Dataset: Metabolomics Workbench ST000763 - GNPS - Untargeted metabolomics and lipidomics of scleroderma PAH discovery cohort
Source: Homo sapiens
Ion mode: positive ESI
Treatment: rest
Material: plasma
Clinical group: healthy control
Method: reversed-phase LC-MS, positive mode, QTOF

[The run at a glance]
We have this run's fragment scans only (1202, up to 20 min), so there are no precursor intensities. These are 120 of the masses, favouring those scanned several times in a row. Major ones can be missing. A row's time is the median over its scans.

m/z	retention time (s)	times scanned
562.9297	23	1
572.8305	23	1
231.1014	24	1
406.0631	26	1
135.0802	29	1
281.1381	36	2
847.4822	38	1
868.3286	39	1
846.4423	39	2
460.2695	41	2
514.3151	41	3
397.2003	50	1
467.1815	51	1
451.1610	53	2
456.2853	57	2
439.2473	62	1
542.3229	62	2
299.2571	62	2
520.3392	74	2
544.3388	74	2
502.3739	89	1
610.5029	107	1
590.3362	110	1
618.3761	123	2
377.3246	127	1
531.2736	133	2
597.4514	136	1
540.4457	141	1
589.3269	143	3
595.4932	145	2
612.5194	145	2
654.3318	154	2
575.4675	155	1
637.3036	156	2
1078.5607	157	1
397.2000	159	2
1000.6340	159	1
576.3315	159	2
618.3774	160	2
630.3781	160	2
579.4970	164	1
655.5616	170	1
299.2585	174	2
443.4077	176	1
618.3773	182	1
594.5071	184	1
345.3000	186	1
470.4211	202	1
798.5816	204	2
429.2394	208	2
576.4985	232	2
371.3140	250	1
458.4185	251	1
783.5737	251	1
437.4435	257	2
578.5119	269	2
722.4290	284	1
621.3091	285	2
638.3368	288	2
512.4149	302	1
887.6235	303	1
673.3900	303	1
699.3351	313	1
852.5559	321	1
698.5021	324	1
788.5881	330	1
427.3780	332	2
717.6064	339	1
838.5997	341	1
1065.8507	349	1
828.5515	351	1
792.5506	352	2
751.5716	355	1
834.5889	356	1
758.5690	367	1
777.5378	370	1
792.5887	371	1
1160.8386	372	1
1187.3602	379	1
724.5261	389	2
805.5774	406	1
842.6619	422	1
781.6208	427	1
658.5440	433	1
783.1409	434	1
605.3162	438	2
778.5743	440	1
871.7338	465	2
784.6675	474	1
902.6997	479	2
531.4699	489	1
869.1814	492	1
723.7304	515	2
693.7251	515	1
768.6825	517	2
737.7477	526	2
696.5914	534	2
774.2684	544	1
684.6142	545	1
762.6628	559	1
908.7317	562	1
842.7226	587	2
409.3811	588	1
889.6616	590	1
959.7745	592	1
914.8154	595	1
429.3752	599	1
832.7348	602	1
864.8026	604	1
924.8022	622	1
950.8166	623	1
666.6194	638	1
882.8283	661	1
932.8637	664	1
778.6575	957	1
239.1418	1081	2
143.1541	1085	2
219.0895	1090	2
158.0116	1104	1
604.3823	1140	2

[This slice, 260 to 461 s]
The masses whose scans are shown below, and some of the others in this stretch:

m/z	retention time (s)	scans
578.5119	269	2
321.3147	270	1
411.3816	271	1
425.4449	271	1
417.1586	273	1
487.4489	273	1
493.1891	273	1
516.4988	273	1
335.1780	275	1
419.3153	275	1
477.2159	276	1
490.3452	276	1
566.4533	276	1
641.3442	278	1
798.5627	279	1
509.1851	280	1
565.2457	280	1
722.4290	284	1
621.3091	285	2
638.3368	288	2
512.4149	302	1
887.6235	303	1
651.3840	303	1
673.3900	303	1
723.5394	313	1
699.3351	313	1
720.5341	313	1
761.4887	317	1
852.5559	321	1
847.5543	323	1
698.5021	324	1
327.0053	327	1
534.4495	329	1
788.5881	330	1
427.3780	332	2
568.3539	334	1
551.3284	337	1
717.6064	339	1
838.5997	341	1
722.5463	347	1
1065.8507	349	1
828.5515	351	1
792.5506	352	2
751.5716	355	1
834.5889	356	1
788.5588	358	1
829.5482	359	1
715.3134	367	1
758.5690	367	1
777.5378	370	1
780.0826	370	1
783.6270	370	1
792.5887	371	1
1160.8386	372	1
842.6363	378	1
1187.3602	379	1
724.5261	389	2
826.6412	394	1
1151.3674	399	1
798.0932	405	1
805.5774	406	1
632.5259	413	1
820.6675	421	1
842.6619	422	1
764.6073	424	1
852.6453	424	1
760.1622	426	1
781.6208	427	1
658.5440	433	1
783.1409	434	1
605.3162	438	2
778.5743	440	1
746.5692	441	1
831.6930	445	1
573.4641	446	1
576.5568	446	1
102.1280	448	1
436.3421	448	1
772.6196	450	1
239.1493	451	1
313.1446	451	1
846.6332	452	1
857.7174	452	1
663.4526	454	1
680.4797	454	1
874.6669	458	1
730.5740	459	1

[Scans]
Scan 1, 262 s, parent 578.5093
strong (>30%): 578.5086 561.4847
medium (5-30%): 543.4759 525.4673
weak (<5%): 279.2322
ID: Mass differences fit NH3 to 561.4847. Candidate ion formulas, none certain: C31H68N3O6+, score 0.12.

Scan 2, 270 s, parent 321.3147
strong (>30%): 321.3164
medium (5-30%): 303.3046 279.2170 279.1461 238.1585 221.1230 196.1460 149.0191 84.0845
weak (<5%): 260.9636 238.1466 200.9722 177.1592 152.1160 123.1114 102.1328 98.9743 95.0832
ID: Ion formula C22H41O+; adduct and structure open. This scan alone may not settle the call.

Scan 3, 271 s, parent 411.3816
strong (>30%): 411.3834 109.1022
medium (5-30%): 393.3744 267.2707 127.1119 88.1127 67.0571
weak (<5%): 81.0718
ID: Tentative composition C26H51O3+. This scan alone may not settle the call. (p = 0.77).
Peaks: 109.1022 C8H13+; 127.1119 C8H15O+; 393.3744 C26H49O2+ (H2O lost); 411.3834 C26H51O3+ precursor

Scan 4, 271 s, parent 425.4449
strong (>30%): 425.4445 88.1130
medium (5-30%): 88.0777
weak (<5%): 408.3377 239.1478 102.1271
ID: Fragments with one fitting formula: 88.1130 C5H14N+. Candidate ion formulas, none certain: C27H57N2O+, score 0.20.

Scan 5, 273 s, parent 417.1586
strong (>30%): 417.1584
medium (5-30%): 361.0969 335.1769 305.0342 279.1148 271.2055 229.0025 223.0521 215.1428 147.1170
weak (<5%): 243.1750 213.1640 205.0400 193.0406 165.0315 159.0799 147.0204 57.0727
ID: Tentatively CC(C)(C)c1ccc(OP2OCC3(COP(O)OC3)CO2)c(C(C)(C)C)c1 (C19H30O6P2, [M+H]+). (p = 0.53).
Peaks: 147.0204 C5H8O3P+; 147.1170 C11H15+; 159.0799 C11H11O+; 213.1640 C16H21+; 215.1428 C15H19O+; 223.0521 C11H12O3P+ (C8H19O3P lost); 229.0025 C5H11O6P2+ (C14H20 lost); 243.1750 C17H23O+ (C2H8O5P2 lost); 279.1148 C15H20O3P+ (C4H11O3P lost); 305.0342 C11H15O6P2+ (C8H16 lost); 335.1769 C19H28O3P+ (H3O3P lost); 361.0969 C15H23O6P2+ (C4H8 lost); 417.1584 C19H31O6P2+ precursor
Structure candidates for C19H30O6P2 [M+H]+, most likely first: CC(C)(C)c1ccc(OP2OCC3(COP(O)OC3)CO2)c(C(C)(C)C)c1 (0.53); other (0.47)

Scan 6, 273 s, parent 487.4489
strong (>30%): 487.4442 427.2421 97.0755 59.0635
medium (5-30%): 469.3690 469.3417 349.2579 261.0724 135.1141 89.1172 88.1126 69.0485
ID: Fragments with one fitting formula: 97.0755 C5H9N2+, 88.1126 C5H14N+.

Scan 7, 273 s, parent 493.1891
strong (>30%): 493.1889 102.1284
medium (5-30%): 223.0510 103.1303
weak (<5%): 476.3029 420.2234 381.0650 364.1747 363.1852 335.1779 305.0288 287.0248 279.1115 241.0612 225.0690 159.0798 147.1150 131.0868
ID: Likely formula C25H34O6P2 ([M+H]+, ion C25H35O6P2+).

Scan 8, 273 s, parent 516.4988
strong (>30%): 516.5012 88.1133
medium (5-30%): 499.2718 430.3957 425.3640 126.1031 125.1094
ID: Tentative composition C31H66NO4+. This scan alone may not settle the call.

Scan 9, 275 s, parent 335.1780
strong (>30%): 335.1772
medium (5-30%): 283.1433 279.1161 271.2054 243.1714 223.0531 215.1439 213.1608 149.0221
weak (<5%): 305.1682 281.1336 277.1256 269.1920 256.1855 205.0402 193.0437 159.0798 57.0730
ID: Tentative composition C19H28O3P+. May be an in-source fragment.

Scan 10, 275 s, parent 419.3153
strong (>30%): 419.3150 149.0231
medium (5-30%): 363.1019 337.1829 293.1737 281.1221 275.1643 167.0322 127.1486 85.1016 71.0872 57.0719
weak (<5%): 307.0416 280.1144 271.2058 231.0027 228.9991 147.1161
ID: Likely formula C26H42O4 ([M+H]+, ion C26H43O4+). (p = 0.84). Likely class: Benzene and substituted derivatives. This scan alone may not settle the call.
Peaks: 85.1016 C6H13+; 127.1486 C9H19+; 147.1161 C11H15+; 149.0231 C8H5O3+; 271.2058 C19H27O+ (C7H16O3 lost); 275.1643 C17H23O3+ (C9H20O lost); 293.1737 C17H25O4+ (C9H18 lost); 419.3150 C26H43O4+ precursor
Structure candidates for C26H42O4 [M+H]+, most likely first: Diisononyl phthalate, CC(C)CCCCCCOC(=O)c1ccccc1C(=O)OCCCCCCC(C)C (0.25); Bis(3,5,5-trimethylhexyl) phthalate, CC(CCOC(=O)c1ccccc1C(=O)OCCC(C)CC(C)(C)C)CC(C)(C)C (0.06); bis(4,6-dimethylheptyl) benzene-1,2-dicarboxylate, CC(C)CC(C)CCCOC(=O)c1ccccc1C(=O)OCCCC(C)CC(C)C (0.04); bis(4,5-dimethylheptyl) benzene-1,2-dicarboxylate, CCC(C)C(C)CCCOC(=O)c1ccccc1C(=O)OCCCC(C)C(C)CC (0.03); other (0.62)

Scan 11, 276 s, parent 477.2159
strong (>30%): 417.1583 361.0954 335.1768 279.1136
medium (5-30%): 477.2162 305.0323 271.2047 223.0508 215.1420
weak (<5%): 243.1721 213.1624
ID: Candidate ion formulas, none certain: C31H29N2O3+, score 0.09.

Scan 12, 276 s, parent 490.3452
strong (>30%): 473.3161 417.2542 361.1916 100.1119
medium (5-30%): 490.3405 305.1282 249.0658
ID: Tentative composition C29H49NO3P+. (p = 0.64).
Peaks: 249.0658 C13H14O3P+; 305.1282 C17H22O3P+ (C12H27N lost); 361.1916 C21H30O3P+ (C8H19N lost); 417.2542 C25H38O3P+ (C4H11N lost); 473.3161 C29H46O3P+ (NH3 lost); 490.3405 C29H49NO3P+ precursor

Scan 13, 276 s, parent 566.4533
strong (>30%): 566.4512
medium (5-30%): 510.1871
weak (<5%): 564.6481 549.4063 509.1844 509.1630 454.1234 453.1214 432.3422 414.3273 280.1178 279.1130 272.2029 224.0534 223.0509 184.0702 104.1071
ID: Tentative composition C30H65NO6P+.

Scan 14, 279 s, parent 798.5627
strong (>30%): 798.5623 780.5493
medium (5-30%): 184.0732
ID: Likely formula C44H80NO9P ([M+H]+, ion C44H81NO9P+). (p = 0.83). Likely class: Glycerophospholipids.
Peaks: 184.0732 C5H15NO4P+; 780.5493 C44H79NO8P+ (H2O lost); 798.5623 C44H81NO9P+ precursor

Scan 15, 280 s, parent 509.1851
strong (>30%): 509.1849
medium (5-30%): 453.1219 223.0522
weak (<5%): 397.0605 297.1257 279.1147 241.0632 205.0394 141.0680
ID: Likely metal adduct ion. (p = 0.66)

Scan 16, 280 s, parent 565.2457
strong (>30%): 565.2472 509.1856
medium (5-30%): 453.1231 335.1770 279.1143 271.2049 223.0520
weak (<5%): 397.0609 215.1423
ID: Tentative composition C29H43O7P2+. (p = 0.58).
Peaks: 215.1423 C15H19O+; 223.0520 C11H12O3P+; 271.2049 C19H27O+; 279.1143 C15H20O3P+; 397.0609 C17H19O7P2+ (C12H24 lost); 453.1231 C21H27O7P2+ (C8H16 lost); 509.1856 C25H35O7P2+ (C4H8 lost); 565.2472 C29H43O7P2+ precursor

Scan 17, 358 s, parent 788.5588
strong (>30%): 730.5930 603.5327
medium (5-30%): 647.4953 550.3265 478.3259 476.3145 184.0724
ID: Tentative composition C46H79NO7P+. Another ion of the same compound would help confirm this. (p = 0.85).
Peaks: 184.0724 C5H15NO4P+; 476.3145 C24H47NO6P+; 478.3259 C24H49NO6P+; 550.3265 C30H49NO6P+; 603.5327 C39H71O4+ (C7H8NO3P lost)

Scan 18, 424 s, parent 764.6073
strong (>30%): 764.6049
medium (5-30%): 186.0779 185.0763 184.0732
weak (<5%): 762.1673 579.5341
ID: Likely the lipid PC 34:0 (C42H84NO8P, [M+H]+). What was isolated is the M+2 isotope of that ion. (p = 0.79)

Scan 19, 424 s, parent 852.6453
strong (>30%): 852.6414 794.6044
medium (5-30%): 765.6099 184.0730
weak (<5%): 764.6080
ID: Likely formula C49H90NO8P ([M+H]+, ion C49H91NO8P+). (p = 0.83).
Peaks: 184.0730 C5H15NO4P+; 794.6044 C46H85NO7P+ (C3H6O lost); 852.6414 C49H91NO8P+ precursor

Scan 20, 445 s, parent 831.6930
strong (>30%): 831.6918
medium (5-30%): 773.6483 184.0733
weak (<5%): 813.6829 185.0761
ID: Likely the lipid SM 42:1;O3 (C47H95N2O7P, [M+H]+). This scan alone may not settle the call. (p = 0.75).
Peaks: 184.0733 C5H15NO4P+; 773.6483 C44H90N2O6P+ (C3H6O lost); 813.6829 C47H94N2O6P+ (H2O lost); 831.6918 C47H96N2O7P+ precursor

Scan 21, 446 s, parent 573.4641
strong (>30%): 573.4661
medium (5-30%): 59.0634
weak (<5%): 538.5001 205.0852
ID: Ion formula C35H66KO3+; adduct and structure open. Another ion of the same compound would help confirm this.

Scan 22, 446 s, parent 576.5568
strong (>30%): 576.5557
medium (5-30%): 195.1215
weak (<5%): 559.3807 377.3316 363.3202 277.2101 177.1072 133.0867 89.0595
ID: Tentative composition C34H74NO5+. This scan alone may not settle the call. (p = 0.73).
Peaks: 195.1215 C8H19O5+; 576.5557 C34H74NO5+ precursor
Structure candidates for C34H70O5 [M+NH4]+, most likely first: CCCCCCCCCCCCCCCCCCCCCCCCCCOCCOCCOCCOCCO (in silico) (0.10); CCCCCCCCCCCCCOCCOCCOCCOCCOCCCCCCCCCCCCC (0.04); other (0.86)

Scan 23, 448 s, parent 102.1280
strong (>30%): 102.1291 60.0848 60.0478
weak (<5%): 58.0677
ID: Tentative composition C6H16N+.

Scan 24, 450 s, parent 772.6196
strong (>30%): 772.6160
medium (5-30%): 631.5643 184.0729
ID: Likely formula C44H86NO7P ([M+H]+, ion C44H87NO7P+). This scan alone may not settle the call. (p = 0.76).
Peaks: 184.0729 C5H15NO4P+; 631.5643 C41H75O4+; 772.6160 C44H87NO7P+ precursor

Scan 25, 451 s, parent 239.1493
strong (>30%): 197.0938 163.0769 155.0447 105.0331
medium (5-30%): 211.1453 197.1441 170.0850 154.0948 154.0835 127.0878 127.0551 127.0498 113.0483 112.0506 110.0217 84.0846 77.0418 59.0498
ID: Fragments with one fitting formula: 127.0878 C6H11N2O+, 127.0498 C5H7N2O2+, 59.0498 C3H7O+.

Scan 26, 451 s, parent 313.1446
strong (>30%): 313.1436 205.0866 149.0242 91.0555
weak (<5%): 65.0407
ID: Likely Benzyl butyl phthalate, CCCCOC(=O)c1ccccc1C(=O)OCc1ccccc1 or a close isomer (C19H20O4, [M+H]+). (p = 0.77). Likely class: Benzene and substituted derivatives. This scan alone may not settle the call.
Peaks: 149.0242 C8H5O3+ (C11H16O lost); 205.0866 C12H13O3+ (C7H8O lost); 313.1436 C19H21O4+ precursor

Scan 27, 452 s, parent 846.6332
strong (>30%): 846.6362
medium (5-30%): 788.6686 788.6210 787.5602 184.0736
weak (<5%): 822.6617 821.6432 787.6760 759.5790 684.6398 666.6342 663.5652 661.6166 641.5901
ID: Likely formula C48H90NO7P ([M+Na]+, ion C48H90NNaO7P+). This scan alone may not settle the call. (p = 0.83).
Peaks: 787.5602 C45H81NaO7P+ (C3H9N lost); 846.6362 C48H90NNaO7P+ precursor

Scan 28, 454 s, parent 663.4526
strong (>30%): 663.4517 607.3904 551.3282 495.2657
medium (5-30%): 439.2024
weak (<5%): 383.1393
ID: [M+H]+ of Tris(2,4-di-tert-butylphenyl)phosphate (C42H63O4P); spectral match. CC(C)(C)c1ccc(OP(=O)(Oc2ccc(C(C)(C)C)cc2C(C)(C)C)Oc2ccc(C(C)(C)C)cc2C(C)(C)C)c(C(C)(C)C)c1.
Peaks: 383.1393 C22H24O4P+; 439.2024 C26H32O4P+; 495.2657 C30H40O4P+ (C12H24 lost); 551.3282 C34H48O4P+ (C8H16 lost); 607.3904 C38H56O4P+ (C4H8 lost); 663.4517 C42H64O4P+ precursor

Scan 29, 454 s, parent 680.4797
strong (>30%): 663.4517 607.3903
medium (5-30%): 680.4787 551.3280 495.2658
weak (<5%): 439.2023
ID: Elutes with scan 28, and the two masses fit one molecule, C42H63O4P, as [M+H]+ there and [M+NH4]+ here. [M+NH4]+ of C42H63O4P, probably Tris(2,4-di-tert-butylphenyl)phosphate, CC(C)(C)c1ccc(OP(=O)(Oc2ccc(C(C)(C)C)cc2C(C)(C)C)Oc2ccc(C(C)(C)C)cc2C(C)(C)C)c(C(C)(C)C)c1. (p = 0.73).
Peaks: 439.2023 C26H32O4P+; 495.2658 C30H40O4P+ (C12H27N lost); 551.3280 C34H48O4P+ (C8H19N lost); 607.3903 C38H56O4P+ (C4H11N lost); 663.4517 C42H64O4P+ (NH3 lost); 680.4787 C42H67NO4P+ precursor
Structure candidates for C42H63O4P [M+NH4]+, most likely first: Tris(2,4-di-tert-butylphenyl)phosphate, CC(C)(C)c1ccc(OP(=O)(Oc2ccc(C(C)(C)C)cc2C(C)(C)C)Oc2ccc(C(C)(C)C)cc2C(C)(C)C)c(C(C)(C)C)c1 (0.73); tris(3,5-ditert-butylphenyl) phosphate, CC(C)(C)c1cc(OP(=O)(Oc2cc(C(C)(C)C)cc(C(C)(C)C)c2)Oc2cc(C(C)(C)C)cc(C(C)(C)C)c2)cc(C(C)(C)C)c1 (0.04); other (0.23)

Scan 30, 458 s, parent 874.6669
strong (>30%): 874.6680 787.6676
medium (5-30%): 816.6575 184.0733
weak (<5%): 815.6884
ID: Tentative composition C52H93NO7P+. (p = 0.65).
Peaks: 184.0733 C5H15NO4P+; 816.6575 C50H91NO5P+ (C2H2O2 lost); 874.6680 C52H93NO7P+ precursor

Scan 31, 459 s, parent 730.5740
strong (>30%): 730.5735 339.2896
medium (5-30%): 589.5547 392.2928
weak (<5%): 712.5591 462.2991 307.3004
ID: A weak lead: PE O-36:2, C41H80NO7P, [M+H]+. (p = 0.55).
Peaks: 307.3004 C21H39O+; 339.2896 C21H39O3+; 462.2991 C23H45NO6P+; 589.5547 C39H73O3+ (C2H8NO4P lost); 712.5591 C41H79NO6P+ (H2O lost); 730.5735 C41H81NO7P+ precursor

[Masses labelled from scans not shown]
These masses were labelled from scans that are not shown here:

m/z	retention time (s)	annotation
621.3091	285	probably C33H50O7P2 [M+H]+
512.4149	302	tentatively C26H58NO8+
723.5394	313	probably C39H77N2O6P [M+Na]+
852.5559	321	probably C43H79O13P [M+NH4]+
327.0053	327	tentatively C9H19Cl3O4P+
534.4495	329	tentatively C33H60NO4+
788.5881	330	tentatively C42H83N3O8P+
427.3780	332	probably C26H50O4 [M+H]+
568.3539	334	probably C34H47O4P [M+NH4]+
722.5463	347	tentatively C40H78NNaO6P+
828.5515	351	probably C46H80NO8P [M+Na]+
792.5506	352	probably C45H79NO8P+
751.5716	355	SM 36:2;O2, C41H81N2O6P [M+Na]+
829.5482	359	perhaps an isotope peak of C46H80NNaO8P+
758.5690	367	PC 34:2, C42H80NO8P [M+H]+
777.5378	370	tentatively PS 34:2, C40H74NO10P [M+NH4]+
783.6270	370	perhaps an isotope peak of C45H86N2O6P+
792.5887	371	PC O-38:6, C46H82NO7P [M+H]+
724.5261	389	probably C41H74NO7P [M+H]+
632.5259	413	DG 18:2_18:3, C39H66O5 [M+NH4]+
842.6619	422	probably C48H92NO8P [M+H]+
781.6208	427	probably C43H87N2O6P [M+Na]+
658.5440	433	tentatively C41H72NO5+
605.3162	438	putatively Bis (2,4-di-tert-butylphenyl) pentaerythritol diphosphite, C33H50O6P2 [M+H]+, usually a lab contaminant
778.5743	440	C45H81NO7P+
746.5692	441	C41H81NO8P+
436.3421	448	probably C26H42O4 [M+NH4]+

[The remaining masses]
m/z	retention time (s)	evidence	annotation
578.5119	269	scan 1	unknown
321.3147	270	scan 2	probably C22H41O+
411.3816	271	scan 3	tentatively C26H51O3+
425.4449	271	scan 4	unknown
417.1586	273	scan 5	tentatively CC(C)(C)c1ccc(OP2OCC3(COP(O)OC3)CO2)c(C(C)(C)C)c1, C19H30O6P2 [M+H]+, usually a lab contaminant
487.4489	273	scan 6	unknown
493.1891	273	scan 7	probably C25H34O6P2 [M+H]+
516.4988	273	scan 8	tentatively C31H66NO4+
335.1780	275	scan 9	tentatively C19H28O3P+
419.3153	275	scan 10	probably C26H42O4 [M+H]+
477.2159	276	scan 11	unknown
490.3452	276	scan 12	tentatively C29H49NO3P+
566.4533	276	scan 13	tentatively C30H65NO6P+
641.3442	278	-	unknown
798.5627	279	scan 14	probably C44H80NO9P [M+H]+
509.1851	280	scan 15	probably a metal adduct ion
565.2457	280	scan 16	tentatively C29H43O7P2+
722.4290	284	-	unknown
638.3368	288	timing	probably [M+NH4]+ of the molecule that gives 621.3091 (C33H50O7P2)
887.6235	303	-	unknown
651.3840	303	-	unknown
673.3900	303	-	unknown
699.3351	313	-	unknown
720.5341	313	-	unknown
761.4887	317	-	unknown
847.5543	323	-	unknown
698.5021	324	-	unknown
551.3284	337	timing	probably [M+H]+ of the molecule that gives 568.3539 (C34H47O4P)
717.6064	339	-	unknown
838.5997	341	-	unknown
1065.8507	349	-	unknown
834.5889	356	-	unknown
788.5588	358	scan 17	tentatively C46H79NO7P+
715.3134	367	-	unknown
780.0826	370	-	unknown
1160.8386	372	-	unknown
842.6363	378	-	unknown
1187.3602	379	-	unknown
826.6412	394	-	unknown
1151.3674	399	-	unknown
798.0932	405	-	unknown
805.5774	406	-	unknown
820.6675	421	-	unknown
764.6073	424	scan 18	perhaps an isotope peak of C42H85NO8P+
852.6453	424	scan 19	probably C49H90NO8P [M+H]+
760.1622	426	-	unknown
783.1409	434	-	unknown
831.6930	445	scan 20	likely SM 42:1;O3, C47H95N2O7P [M+H]+
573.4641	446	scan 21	probably C35H66KO3+
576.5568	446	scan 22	tentatively C34H74NO5+
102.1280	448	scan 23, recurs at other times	tentatively C6H16N+ (perhaps background, or a peak's tail)
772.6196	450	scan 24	probably C44H86NO7P [M+H]+
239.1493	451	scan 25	unknown
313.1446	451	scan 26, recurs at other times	likely Benzyl butyl phthalate or an isomer, C19H20O4 [M+H]+, usually a lab contaminant (perhaps background, or a peak's tail)
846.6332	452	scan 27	probably C48H90NO7P [M+Na]+
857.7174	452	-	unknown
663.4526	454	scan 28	putatively Tris(2,4-di-tert-butylphenyl)phosphate, C42H63O4P [M+H]+, usually a lab contaminant
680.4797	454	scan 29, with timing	probably [M+NH4]+ of the molecule that gives 663.4526 (putatively Tris(2,4-di-tert-butylphenyl)phosphate), usually a lab contaminant
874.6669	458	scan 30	tentatively C52H93NO7P+
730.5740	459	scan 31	tentatively PE O-36:2, C41H80NO7P [M+H]+

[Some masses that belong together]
- At 285 s, 2 masses probably come from one molecule, C33H50O7P2: 621.3091 [M+H]+ and 638.3368 [M+NH4]+.
- At 334 s, 2 masses probably come from one molecule, C34H47O4P: 568.3539 [M+NH4]+ and 551.3284 [M+H]+.
- At 454 s, 2 masses probably come from one molecule, putatively Tris(2,4-di-tert-butylphenyl)phosphate (C42H63O4P), usually a lab contaminant: 663.4526 [M+H]+ and 680.4797 [M+NH4]+.